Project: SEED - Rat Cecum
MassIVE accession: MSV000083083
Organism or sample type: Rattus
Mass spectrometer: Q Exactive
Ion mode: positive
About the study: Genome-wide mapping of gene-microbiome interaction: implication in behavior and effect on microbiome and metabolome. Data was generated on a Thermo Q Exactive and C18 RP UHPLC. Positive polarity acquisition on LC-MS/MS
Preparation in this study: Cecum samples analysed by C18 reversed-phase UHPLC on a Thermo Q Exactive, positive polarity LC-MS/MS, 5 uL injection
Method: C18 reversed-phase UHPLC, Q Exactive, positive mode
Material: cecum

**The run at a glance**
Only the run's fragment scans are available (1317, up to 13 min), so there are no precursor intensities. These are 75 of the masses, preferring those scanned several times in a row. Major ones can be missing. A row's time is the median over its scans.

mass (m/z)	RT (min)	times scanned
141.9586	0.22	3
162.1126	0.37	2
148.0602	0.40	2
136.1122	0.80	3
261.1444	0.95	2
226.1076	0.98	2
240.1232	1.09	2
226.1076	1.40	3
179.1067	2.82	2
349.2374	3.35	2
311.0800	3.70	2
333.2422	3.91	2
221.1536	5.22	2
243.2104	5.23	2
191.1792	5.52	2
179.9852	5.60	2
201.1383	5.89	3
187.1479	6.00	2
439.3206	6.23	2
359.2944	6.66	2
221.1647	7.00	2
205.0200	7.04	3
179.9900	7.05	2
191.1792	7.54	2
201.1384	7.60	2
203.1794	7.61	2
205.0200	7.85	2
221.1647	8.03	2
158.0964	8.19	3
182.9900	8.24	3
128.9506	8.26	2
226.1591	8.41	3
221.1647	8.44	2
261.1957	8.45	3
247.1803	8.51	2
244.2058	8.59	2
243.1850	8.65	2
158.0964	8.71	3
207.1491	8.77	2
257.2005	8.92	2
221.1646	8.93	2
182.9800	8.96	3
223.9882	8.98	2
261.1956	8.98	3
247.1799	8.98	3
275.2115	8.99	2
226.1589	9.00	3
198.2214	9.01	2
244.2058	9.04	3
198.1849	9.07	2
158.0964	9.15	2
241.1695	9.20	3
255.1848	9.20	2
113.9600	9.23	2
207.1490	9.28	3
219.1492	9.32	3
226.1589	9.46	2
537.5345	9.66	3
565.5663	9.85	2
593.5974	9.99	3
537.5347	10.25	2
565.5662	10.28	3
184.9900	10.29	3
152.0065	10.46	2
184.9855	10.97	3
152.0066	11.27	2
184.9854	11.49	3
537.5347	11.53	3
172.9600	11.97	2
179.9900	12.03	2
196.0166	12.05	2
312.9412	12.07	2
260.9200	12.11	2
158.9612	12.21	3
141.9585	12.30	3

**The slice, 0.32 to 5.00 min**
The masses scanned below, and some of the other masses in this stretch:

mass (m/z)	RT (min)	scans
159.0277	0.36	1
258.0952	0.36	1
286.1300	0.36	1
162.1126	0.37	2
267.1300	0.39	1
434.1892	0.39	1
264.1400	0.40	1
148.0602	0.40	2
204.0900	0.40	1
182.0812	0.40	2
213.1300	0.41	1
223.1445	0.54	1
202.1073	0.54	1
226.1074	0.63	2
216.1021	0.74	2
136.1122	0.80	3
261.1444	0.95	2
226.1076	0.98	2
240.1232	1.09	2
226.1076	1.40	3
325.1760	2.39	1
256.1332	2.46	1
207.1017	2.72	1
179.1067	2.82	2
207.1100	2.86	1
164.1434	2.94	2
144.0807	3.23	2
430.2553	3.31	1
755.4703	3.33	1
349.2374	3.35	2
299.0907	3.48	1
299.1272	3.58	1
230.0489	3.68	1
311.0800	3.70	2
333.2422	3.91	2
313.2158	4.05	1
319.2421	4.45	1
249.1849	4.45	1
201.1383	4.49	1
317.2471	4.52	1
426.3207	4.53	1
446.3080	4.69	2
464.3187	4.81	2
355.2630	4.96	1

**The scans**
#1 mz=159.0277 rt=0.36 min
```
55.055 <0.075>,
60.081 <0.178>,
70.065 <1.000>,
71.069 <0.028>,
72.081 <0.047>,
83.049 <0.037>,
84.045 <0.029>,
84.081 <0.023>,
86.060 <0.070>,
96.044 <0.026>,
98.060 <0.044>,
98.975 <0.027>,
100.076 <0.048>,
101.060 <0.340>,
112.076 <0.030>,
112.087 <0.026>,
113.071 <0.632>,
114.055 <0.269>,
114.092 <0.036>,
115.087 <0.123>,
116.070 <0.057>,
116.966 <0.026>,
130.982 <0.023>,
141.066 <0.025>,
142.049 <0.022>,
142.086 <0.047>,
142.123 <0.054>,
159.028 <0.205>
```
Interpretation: Ion formula C5H4N4NaO+; adduct and structure open. Possibly formed in the source. Some main peaks are unassigned, so the spectrum may be mixed.

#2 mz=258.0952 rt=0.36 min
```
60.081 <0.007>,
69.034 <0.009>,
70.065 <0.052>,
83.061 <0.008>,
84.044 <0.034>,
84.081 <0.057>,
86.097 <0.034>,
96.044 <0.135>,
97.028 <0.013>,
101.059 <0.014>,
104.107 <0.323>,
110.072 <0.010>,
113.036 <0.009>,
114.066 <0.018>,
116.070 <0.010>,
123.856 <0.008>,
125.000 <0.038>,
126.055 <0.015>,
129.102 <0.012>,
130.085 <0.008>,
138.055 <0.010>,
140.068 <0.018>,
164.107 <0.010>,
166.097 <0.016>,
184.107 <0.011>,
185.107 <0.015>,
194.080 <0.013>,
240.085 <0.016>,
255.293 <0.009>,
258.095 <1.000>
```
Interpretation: Tentatively Methyl 2-acetamido-2-deoxy-glucopyranoside, COC1OC(CO)C(O)C(O)C1NC(C)=O or a related isomer (C9H17NO6, [M+Na]+). Likely class: Organooxygen compounds. This ion alone may not settle the call.
Fragment ions: 258.095: C9H17NNaO6+ precursor; 140.068: C5H11NNaO2+; 126.055: C6H8NO2+; 104.107: C5H14NO+; 101.059: C5H9O2+; 97.028: C5H5O2+; 96.044: C5H6NO+; 86.097: C5H12N+; 84.081: C5H10N+; 84.044: C4H6NO+; 70.065: C4H8N+

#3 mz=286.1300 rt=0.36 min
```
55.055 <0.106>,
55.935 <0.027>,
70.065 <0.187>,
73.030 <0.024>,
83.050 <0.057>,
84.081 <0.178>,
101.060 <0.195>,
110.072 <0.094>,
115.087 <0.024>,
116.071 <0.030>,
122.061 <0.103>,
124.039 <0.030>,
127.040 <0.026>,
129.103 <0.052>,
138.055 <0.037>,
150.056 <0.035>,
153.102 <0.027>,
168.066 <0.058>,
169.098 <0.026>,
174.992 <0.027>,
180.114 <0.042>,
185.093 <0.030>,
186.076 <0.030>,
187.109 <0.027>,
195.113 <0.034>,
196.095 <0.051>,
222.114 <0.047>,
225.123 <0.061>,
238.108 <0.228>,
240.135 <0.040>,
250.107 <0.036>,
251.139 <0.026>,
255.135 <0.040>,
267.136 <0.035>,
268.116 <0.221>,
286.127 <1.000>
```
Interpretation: Losses from the precursor: CH2O2 + H2O to 222.114. Fragments with one fitting formula: 153.102 C8H13N2O+, 138.055 C7H8NO2+, 129.103 C6H13N2O+, 124.039 C6H6NO2+, 122.061 C7H8NO+, 116.071 C5H10NO2+, 115.087 C5H11N2O+, 101.060 C5H9O2+, 84.081 C5H10N+, 83.050 C5H7O+, 70.065 C4H8N+, 55.055 C4H7+. Possible markers: 84.081 (lysine or pipecolate immonium), 70.065 (proline immonium).

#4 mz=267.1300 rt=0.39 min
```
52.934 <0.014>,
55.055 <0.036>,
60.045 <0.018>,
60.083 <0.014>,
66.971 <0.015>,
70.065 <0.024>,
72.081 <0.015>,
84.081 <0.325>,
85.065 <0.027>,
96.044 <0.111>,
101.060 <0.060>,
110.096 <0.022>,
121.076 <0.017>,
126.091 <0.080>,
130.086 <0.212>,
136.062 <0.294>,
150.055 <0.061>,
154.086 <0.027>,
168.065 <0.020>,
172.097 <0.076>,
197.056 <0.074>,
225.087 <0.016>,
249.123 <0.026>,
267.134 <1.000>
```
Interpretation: Fragments with one fitting formula: 172.097 C8H14NO3+, 154.086 C8H12NO2+, 136.062 C5H6N5+, 130.086 C6H12NO2+, 126.091 C7H12NO+, 110.096 C7H12N+, 101.060 C5H9O2+, 96.044 C5H6NO+, 85.065 C5H9O+, 84.081 C5H10N+, 70.065 C4H8N+, 60.045 C2H6NO+, 55.055 C4H7+. Possible markers: 136.062 (protonated adenine), 84.081 (lysine or pipecolate immonium).

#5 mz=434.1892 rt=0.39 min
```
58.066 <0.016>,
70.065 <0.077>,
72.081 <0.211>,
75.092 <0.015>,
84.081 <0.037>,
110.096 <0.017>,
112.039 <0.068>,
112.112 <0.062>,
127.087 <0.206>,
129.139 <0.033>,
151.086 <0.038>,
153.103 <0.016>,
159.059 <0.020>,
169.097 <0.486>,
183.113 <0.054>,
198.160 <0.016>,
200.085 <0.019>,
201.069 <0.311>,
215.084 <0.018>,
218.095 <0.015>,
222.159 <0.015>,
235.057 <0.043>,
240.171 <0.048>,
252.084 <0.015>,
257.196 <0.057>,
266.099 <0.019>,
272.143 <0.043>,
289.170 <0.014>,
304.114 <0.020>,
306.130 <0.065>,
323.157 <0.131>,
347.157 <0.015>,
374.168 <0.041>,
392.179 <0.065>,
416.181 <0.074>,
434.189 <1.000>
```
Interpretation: Ion C17H32N5O4S2+, likely [M+H]+ of C17H31N5O4S2; structure open. Likely class: Carboxylic acids and derivatives.
Fragment ions: 434.189: C17H32N5O4S2+ precursor; 392.179: C15H30N5O3S2+; 374.168: C15H28N5O2S2+; 323.157: C12H27N4O2S2+; 306.130: C12H24N3O2S2+; 304.114: C12H22N3O2S2+; 272.143: C12H22N3O2S+; 257.196: C12H25N4O2+; 240.171: C12H22N3O2+; 183.113: C9H15N2O2+; 169.097: C8H13N2O2+; 159.059: C6H11N2OS+; 151.086: C8H11N2O+; 129.139: C7H17N2+; 127.087: C6H11N2O+; 112.112: C7H14N+; 112.039: C5H6NO2+; 84.081: C5H10N+; 72.081: C4H10N+; 70.065: C4H8N+

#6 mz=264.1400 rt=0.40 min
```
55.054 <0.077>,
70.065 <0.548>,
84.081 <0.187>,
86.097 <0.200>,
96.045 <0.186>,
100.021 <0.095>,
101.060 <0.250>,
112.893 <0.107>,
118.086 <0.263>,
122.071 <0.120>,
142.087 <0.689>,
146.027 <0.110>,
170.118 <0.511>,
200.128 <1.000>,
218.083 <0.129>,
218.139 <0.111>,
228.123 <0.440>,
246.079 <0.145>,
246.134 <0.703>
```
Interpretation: Fragments with one fitting formula: 96.045 C5H6NO+, 86.097 C5H12N+, 84.081 C5H10N+, 70.065 C4H8N+, 55.054 C4H7+. Possible markers: 86.097 (leucine or isoleucine immonium), 84.081 (lysine or pipecolate immonium), 70.065 (proline immonium).

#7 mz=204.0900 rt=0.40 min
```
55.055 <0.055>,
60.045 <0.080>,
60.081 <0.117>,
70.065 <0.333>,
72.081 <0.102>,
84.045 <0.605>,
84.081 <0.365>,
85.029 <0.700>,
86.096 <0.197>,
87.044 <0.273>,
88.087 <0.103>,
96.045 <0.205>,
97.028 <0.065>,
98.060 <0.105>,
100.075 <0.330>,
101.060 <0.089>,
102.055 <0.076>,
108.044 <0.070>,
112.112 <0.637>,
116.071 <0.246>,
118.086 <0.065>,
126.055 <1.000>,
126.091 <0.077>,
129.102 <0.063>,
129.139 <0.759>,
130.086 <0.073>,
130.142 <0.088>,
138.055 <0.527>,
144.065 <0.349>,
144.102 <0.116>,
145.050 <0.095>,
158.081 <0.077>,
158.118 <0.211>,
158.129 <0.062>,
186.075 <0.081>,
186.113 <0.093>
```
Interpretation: Fragments with one fitting formula: 138.055 C7H8NO2+, 129.102 C6H13N2O+, 126.091 C7H12NO+, 112.112 C7H14N+, 100.075 C5H10NO+, 98.060 C5H8NO+, 96.045 C5H6NO+, 88.087 C3H10N3+, 86.096 C5H12N+, 84.081 C5H10N+, 84.045 C4H6NO+, 72.081 C4H10N+, 70.065 C4H8N+, 60.081 C3H10N+, 60.045 C2H6NO+, 55.055 C4H7+. Possible markers: 86.096 (leucine or isoleucine immonium), 84.081 (lysine or pipecolate immonium), 84.045 (glutamate or glutamine fragment).

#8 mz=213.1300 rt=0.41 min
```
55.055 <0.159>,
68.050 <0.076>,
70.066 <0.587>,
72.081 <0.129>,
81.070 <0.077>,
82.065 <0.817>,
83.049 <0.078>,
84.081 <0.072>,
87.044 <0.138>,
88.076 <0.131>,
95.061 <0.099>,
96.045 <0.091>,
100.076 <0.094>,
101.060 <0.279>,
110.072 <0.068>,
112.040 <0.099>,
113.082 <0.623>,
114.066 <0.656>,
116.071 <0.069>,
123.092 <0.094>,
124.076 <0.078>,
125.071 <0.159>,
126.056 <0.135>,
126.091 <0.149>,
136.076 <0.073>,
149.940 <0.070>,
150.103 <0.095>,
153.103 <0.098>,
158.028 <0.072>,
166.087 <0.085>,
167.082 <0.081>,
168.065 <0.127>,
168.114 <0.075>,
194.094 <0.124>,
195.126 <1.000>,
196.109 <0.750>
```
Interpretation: Fragments with one fitting formula: 83.049 C5H7O+, 81.070 C6H9+, 55.055 C4H7+.

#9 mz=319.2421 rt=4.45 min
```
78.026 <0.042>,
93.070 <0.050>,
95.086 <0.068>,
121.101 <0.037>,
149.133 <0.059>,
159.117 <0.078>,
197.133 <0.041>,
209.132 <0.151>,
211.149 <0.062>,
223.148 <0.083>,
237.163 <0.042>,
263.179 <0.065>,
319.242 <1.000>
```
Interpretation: Ion formula probably C24H31+.
Fragment ions: 319.242: C24H31+ precursor; 263.179: C20H23+; 237.163: C18H21+; 223.148: C17H19+; 211.149: C16H19+; 209.132: C16H17+; 159.117: C12H15+; 149.133: C11H17+; 121.101: C9H13+; 95.086: C7H11+; 93.070: C7H9+

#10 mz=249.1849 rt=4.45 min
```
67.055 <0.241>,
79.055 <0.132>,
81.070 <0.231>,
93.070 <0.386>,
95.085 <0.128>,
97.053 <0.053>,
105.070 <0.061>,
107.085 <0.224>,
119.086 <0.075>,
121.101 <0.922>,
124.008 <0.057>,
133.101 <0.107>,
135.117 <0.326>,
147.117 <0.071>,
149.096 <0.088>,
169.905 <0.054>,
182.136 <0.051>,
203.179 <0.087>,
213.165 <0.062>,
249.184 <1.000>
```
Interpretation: Ion formula C16H25O2+; adduct and structure open.
Fragment ions: 249.184: C16H25O2+ precursor; 203.179: C15H23+; 149.096: C10H13O+; 147.117: C11H15+; 135.117: C10H15+; 133.101: C10H13+; 121.101: C9H13+; 119.086: C9H11+; 107.085: C8H11+; 105.070: C8H9+; 95.085: C7H11+; 93.070: C7H9+; 81.070: C6H9+; 79.055: C6H7+; 67.055: C5H7+

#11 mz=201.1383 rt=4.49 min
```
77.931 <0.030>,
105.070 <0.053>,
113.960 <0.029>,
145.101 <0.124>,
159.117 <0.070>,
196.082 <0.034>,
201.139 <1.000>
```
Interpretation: Ion formula C13H17N2+; adduct and structure open.
Fragment ions: 201.139: C13H17N2+ precursor; 159.117: C12H15+; 145.101: C11H13+; 105.070: C8H9+

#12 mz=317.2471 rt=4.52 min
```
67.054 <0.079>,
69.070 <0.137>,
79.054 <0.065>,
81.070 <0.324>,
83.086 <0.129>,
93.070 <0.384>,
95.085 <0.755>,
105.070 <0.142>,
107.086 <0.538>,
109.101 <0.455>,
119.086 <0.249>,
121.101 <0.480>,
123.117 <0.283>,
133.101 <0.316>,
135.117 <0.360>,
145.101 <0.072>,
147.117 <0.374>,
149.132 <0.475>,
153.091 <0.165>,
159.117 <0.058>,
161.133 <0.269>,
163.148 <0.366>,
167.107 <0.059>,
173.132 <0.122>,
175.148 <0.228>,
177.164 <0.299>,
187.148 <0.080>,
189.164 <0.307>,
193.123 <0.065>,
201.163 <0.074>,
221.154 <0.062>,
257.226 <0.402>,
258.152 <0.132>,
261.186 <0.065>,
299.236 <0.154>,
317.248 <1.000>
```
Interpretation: Level 3: related to the [M+H-2H2O]+ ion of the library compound, CC(CC(=O)O)C1CCC2C3CC(O)C4CC(O)CCC4(C)C3CCC12C, with -C2H2 (-26.0157 Da). That gives C21H33O2+. Treat the relationship as a lead only.
Fragment ions: 317.248: C21H33O2+ precursor; 299.236: C21H31O+; 261.186: C17H25O2+; 257.226: C19H29+; 221.154: C14H21O2+; 201.163: C15H21+; 193.123: C12H17O2+; 189.164: C14H21+; 187.148: C14H19+; 175.148: C13H19+; 173.132: C13H17+; 167.107: C10H15O2+; 163.148: C12H19+; 161.133: C12H17+; 159.117: C12H15+; 153.091: C9H13O2+; 149.132: C11H17+; 147.117: C11H15+; 145.101: C11H13+; 135.117: C10H15+; 133.101: C10H13+; 123.117: C9H15+; 121.101: C9H13+; 119.086: C9H11+; 109.101: C8H13+; 107.086: C8H11+; 105.070: C8H9+; 95.085: C7H11+; 93.070: C7H9+; 83.086: C6H11+; 81.070: C6H9+; 79.054: C6H7+; 69.070: C5H9+

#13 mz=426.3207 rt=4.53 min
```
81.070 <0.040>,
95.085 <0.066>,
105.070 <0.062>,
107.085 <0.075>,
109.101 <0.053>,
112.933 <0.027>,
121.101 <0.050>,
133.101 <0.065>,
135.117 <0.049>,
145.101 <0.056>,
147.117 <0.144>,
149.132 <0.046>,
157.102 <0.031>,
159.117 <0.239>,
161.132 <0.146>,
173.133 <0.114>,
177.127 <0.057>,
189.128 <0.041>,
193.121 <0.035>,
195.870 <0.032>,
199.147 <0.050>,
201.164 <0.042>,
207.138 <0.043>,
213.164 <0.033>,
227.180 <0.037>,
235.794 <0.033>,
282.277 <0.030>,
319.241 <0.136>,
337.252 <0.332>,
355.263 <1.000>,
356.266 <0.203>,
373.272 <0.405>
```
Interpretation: [M+NH4]+ of C24H40O5. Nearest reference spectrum cholic acid, CC(CCC(=O)O)C1CCC2C3C(O)CC4CC(O)CCC4(C)C3CC(O)C12C; the fit is partial, so an isomer is as likely. Belongs to Steroids and steroid derivatives.
Fragment ions: 373.272: C24H37O3+; 355.263: C24H35O2+; 337.252: C24H33O+; 227.180: C17H23+; 213.164: C16H21+; 207.138: C13H19O2+; 201.164: C15H21+; 199.147: C15H19+; 173.133: C13H17+; 161.132: C12H17+; 159.117: C12H15+; 149.132: C11H17+; 147.117: C11H15+; 145.101: C11H13+; 135.117: C10H15+; 133.101: C10H13+; 121.101: C9H13+; 109.101: C8H13+; 107.085: C8H11+; 105.070: C8H9+; 95.085: C7H11+; 81.070: C6H9+

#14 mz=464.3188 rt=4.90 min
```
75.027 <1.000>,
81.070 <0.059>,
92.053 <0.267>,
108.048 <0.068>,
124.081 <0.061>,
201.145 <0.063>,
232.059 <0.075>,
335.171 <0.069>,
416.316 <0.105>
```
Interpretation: Ion C27H46NO3S+, likely [M+H]+ of C27H45NO3S; structure open. Likely class: Steroids and steroid derivatives.
Fragment ions: 416.316: C26H42NO3+; 108.048: C3H10NOS+; 92.053: C3H10NS+; 81.070: C6H9+; 75.027: C3H7S+
Structure candidates for C27H45NO3S [M+H]+, most likely first: CSCCNC(=O)CCC(C)C1CCC2C3C(=O)CC4CC(O)CCC4(C)C3CCC12C (in silico) (0.15); other (0.85)

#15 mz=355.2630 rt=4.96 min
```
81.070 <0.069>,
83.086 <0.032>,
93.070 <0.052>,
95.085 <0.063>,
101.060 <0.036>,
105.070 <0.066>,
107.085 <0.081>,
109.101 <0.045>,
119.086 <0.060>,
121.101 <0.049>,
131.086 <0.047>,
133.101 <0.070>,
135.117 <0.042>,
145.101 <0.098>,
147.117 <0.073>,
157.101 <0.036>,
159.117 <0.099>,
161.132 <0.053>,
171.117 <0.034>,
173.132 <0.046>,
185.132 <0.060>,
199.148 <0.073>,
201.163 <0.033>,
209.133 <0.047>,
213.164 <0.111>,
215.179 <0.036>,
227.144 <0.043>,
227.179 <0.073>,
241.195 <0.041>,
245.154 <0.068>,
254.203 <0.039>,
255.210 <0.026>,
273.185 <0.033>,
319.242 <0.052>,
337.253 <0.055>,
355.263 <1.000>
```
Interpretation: Ion formula C24H35O2+; adduct and structure open. Likely class: Steroids and steroid derivatives.
Fragment ions: 355.263: C24H35O2+ precursor; 337.253: C24H33O+; 319.242: C24H31+; 273.185: C18H25O2+; 255.210: C19H27+; 254.203: C19H26+•; 245.154: C16H21O2+; 241.195: C18H25+; 227.179: C17H23+; 227.144: C16H19O+; 215.179: C16H23+; 213.164: C16H21+; 209.133: C16H17+; 201.163: C15H21+; 199.148: C15H19+; 185.132: C14H17+; 173.132: C13H17+; 171.117: C13H15+; 161.132: C12H17+; 159.117: C12H15+; 157.101: C12H13+; 147.117: C11H15+; 145.101: C11H13+; 135.117: C10H15+; 133.101: C10H13+; 131.086: C10H11+; 121.101: C9H13+; 119.086: C9H11+; 109.101: C8H13+; 107.085: C8H11+; 105.070: C8H9+; 101.060: C5H9O2+; 95.085: C7H11+; 93.070: C7H9+; 83.086: C6H11+; 81.070: C6H9+

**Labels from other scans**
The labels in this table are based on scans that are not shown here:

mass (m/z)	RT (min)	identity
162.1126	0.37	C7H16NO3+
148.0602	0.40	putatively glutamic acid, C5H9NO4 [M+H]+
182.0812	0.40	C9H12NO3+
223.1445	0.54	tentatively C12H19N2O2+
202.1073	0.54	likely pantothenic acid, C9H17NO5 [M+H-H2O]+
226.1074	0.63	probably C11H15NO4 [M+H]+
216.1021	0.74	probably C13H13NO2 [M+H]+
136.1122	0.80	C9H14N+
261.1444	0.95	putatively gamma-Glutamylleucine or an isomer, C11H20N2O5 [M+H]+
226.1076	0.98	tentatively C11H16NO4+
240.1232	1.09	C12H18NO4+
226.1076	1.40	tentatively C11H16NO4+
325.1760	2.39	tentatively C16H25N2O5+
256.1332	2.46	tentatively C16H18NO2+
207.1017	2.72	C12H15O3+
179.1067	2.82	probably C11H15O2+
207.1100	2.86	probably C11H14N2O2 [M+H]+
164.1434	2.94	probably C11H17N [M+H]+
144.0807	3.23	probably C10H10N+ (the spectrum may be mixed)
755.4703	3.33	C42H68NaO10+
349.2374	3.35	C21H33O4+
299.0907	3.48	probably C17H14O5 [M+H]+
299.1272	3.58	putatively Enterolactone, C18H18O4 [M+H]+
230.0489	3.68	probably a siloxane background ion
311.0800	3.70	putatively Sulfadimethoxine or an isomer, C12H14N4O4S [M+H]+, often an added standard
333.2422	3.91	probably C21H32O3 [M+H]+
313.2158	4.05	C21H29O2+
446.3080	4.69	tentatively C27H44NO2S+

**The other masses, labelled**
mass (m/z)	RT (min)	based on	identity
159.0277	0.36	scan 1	probably C5H4N4NaO+ (the spectrum may be mixed)
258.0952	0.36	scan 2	tentatively Methyl 2-acetamido-2-deoxy-glucopyranoside or an isomer, C9H17NO6 [M+Na]+
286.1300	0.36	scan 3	unassigned
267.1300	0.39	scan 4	unassigned
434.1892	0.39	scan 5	probably C17H31N5O4S2 [M+H]+
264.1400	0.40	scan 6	unassigned
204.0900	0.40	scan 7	unassigned
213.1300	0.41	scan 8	unassigned
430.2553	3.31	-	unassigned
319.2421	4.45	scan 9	tentatively C24H31+
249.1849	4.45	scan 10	C16H25O2+
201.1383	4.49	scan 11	C13H17N2+
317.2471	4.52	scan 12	C21H33O2+
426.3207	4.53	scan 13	tentatively cholic acid or an isomer, C24H40O5 [M+NH4]+
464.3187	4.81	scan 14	probably C27H45NO3S [M+H]+
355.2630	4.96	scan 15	C24H35O2+